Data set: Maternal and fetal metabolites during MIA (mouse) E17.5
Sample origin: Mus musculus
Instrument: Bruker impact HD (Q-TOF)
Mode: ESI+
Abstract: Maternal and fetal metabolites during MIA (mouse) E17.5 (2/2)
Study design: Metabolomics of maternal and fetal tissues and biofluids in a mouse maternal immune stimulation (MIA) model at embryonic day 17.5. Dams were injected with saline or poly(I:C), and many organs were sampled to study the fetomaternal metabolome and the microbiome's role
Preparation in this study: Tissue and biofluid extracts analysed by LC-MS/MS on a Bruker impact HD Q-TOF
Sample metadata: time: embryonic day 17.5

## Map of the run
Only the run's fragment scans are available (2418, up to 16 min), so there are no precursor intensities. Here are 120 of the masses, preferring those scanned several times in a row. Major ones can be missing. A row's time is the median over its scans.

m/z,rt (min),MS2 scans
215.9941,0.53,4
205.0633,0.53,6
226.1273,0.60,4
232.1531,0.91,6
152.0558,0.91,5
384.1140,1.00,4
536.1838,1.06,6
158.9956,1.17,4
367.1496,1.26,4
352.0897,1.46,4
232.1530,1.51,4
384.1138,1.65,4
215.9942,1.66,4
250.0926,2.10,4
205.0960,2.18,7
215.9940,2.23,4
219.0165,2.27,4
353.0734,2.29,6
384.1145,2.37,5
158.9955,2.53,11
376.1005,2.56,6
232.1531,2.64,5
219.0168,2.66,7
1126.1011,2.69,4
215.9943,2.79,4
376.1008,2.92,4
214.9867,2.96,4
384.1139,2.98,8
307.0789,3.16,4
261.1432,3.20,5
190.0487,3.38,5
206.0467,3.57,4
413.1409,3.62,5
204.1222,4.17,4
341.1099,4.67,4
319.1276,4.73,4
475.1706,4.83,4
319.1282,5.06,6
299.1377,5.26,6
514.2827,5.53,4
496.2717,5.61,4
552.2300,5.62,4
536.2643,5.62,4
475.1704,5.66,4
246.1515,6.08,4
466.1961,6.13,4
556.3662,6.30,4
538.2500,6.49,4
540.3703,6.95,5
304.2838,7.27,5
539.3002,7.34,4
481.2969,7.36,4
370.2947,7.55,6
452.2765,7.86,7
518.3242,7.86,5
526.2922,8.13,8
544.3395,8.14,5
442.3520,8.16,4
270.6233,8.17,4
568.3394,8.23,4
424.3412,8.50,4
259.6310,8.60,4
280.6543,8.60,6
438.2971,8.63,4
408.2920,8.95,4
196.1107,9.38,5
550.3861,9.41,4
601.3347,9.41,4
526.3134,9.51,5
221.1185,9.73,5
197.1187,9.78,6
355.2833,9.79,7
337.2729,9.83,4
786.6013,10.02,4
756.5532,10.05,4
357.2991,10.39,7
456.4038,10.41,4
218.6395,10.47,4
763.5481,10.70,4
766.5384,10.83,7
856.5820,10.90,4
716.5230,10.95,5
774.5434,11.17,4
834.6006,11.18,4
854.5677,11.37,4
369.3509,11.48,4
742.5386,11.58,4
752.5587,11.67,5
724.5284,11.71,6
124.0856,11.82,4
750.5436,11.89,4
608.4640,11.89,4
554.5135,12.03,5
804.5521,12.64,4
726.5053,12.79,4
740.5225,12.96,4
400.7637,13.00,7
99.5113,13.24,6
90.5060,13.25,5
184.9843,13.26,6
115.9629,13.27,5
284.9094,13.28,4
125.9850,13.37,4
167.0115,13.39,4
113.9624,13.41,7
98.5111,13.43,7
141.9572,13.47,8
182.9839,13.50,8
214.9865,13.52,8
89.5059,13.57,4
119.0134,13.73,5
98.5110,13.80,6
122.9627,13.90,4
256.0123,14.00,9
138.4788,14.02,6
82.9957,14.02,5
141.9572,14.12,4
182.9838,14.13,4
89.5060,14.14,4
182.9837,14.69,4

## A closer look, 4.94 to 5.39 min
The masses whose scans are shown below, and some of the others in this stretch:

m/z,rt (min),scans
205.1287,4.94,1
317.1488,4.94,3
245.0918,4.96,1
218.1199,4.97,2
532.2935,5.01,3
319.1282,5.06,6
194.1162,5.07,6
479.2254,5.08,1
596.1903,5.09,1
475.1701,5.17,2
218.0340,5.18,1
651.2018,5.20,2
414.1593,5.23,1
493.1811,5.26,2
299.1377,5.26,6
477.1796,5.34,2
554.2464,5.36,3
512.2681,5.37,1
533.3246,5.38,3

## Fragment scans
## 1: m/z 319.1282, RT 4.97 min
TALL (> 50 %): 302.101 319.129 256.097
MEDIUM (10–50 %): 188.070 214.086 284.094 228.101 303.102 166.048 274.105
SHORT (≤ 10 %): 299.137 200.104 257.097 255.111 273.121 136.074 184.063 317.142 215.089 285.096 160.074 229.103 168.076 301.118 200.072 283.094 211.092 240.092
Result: Assigned ions: 302.101 C16H16NO5+, 256.097 C15H14NO3+, 228.101 C14H14NO2+, 214.086 C13H12NO2+, 188.070 C11H10NO2+, 166.048 C8H8NO3+. Ion formula C16H19N2O5+; adduct and structure open.

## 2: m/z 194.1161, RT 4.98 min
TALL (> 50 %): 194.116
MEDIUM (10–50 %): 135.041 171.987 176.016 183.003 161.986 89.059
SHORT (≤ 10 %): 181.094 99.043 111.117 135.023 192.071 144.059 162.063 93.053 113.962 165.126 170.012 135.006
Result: Mass differences fit C3H9N to 135.041. Ion formula probably C11H16NO2+. A better scan would help confirm this.

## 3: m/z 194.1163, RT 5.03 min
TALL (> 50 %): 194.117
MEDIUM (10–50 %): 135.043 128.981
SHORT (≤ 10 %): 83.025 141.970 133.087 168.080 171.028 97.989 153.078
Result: Mass differences fit C3H9N to 135.043. Ion formula probably C11H16NO2+. A better scan would help confirm this.

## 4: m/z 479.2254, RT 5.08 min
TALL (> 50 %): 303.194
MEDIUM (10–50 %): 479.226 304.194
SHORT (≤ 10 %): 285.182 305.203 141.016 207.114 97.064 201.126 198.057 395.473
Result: Mass differences fit C6H8O6 to 303.194. Ion C23H36NaO9+, likely [M+Na]+ of C23H36O9; structure open. A better scan would help confirm this.

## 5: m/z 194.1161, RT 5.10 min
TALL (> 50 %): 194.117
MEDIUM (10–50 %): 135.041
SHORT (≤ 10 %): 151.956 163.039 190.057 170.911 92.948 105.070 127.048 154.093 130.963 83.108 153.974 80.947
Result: Ion formula probably C11H16NO2+. A better scan would help confirm this.

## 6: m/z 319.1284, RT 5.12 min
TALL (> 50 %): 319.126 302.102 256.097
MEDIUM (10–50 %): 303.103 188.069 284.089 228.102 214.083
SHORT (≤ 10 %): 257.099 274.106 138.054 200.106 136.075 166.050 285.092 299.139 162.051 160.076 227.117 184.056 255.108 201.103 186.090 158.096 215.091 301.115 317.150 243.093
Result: Fragments: 302.102 C16H16NO5+, 188.069 C11H10NO2+. Ion formula C16H19N2O5+; adduct and structure open.

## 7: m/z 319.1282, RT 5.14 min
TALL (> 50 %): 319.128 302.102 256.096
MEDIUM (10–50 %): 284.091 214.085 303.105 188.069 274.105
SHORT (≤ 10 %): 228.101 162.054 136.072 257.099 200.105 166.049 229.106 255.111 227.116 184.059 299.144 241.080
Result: Fragment formulas: 302.102 C16H16NO5+, 284.091 C16H14NO4+, 274.105 C15H16NO4+, 256.096 C15H14NO3+, 214.085 C13H12NO2+, 188.069 C11H10NO2+. Ion formula C16H19N2O5+; adduct and structure open.

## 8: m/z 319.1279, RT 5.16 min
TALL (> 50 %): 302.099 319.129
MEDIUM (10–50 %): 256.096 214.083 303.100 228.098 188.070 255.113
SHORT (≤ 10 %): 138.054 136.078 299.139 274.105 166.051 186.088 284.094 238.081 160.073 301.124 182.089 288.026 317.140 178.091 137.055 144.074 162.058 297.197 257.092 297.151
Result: Fragment formulas: 302.099 C16H16NO5+, 256.096 C15H14NO3+. Ion formula C16H19N2O5+; adduct and structure open.

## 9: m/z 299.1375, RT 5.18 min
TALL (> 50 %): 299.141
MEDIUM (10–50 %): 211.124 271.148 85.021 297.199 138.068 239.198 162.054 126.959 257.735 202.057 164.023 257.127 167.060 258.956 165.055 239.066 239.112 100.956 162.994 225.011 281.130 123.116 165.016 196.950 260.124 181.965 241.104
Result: Mass differences fit C2H2O to 257.127. Fragments with one fitting formula: 123.116 C9H15+.

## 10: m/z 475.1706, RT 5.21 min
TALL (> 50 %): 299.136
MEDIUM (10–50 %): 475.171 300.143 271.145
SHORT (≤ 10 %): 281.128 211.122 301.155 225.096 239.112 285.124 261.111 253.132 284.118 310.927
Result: Mass differences fit C6H8O6 to 299.136. Formula candidates: C23H27N2O9+, score 0.24.

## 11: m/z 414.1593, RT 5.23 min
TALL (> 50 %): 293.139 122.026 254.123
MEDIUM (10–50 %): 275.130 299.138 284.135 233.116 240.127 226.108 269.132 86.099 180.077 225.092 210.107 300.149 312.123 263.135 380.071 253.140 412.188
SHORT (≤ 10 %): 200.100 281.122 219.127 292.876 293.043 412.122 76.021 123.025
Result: No confident match or formula.

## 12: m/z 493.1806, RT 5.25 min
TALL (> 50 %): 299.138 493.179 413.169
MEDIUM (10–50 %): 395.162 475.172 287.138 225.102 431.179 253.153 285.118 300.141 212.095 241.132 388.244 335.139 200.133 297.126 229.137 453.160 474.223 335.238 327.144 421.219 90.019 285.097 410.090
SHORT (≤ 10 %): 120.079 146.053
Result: Formula candidates: C24H33N2O5S2+, score 0.18.

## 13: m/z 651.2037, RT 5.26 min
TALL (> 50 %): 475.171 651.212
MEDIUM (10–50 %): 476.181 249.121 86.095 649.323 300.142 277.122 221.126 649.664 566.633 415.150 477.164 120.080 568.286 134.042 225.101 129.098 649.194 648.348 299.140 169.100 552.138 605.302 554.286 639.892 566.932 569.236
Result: Mass differences fit C6H8O6 to 475.171. Fragments with one fitting formula: 169.100 C13H13+, 120.080 C8H10N+, 86.095 C5H12N+. Commonly read as 120.080 (phenylalanine immonium), 86.095 (leucine or isoleucine immonium), though other structures fit. Formula candidates: C29H35N2O15+, score 0.09.

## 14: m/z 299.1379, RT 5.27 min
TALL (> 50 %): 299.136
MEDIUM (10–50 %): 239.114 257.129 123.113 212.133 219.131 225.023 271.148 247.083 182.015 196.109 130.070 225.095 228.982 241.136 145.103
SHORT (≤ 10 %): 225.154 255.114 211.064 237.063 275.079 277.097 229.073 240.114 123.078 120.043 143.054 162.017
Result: Ion formula probably C17H19N2O3+. A better scan would help confirm this. Some main peaks are unassigned, so the spectrum may be mixed.

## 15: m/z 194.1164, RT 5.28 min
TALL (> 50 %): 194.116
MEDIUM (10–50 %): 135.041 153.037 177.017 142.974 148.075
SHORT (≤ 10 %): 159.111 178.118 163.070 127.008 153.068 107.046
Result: Mass differences fit C2H6O to 148.075. Ion formula probably C11H16NO2+. A better scan would help confirm this.

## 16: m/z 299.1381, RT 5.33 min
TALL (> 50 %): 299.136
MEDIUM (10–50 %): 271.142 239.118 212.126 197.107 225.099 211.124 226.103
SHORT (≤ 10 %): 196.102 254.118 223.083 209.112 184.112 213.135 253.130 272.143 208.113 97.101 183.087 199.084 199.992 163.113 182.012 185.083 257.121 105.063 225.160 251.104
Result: Mass differences fit CO to 271.142. Assigned ions: 271.142 C16H19N2O2+, 197.107 C13H13N2+, 184.112 C13H14N+. Ion C17H19N2O3+, likely [M+H]+ of C17H18N2O3; structure open.

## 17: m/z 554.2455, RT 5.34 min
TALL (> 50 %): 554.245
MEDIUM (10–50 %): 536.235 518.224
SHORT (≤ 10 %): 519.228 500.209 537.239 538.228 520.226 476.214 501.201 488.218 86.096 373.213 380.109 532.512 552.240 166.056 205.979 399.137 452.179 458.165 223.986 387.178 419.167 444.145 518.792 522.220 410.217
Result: Mass differences fit 2 H2O to 518.224. Fragments with one fitting formula: 86.096 C5H12N+. Formula candidates: C30H34F2N3O5+, score 0.17; C27H35F3N3O6+, score 0.11; C30H37FN3O4S+, score 0.10.

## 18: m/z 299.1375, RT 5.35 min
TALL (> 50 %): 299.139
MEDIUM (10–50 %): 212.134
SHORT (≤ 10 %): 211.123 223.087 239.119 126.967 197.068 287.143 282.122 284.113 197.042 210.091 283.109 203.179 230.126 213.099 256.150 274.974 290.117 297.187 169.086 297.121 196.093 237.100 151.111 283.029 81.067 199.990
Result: Ion formula C17H19N2O3+; adduct and structure open. A better scan would help confirm this.

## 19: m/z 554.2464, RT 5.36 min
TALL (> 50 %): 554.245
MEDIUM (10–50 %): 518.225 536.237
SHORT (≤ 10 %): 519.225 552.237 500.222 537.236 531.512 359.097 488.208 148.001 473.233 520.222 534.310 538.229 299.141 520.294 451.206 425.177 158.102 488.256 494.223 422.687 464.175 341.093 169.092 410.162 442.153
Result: Assigned product ions: 536.237 C28H29F3N7O+, 519.225 C28H29F2N6O2+, 518.225 C28H27F3N7+, 500.222 C26H29F3N5O2+. Ion C28H31F3N7O2+; neutral C28H30F3N7O2, RDBE 16; structure open.

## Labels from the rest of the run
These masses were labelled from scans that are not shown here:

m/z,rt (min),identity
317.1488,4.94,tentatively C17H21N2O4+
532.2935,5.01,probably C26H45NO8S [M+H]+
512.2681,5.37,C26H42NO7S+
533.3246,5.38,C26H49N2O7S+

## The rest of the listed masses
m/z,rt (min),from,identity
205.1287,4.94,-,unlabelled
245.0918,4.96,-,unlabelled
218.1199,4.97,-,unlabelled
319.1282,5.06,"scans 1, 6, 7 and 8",C16H19N2O5+
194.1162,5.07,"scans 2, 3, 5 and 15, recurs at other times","tentatively C11H16NO2+ (perhaps background, or a peak's tail)"
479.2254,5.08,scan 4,probably C23H36O9 [M+Na]+
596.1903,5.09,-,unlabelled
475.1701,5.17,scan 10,unlabelled
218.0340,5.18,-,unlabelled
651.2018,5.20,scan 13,unlabelled
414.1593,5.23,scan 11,unlabelled
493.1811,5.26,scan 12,unlabelled
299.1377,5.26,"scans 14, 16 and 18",probably C17H18N2O3 [M+H]+
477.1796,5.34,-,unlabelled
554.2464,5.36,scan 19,C28H31F3N7O2+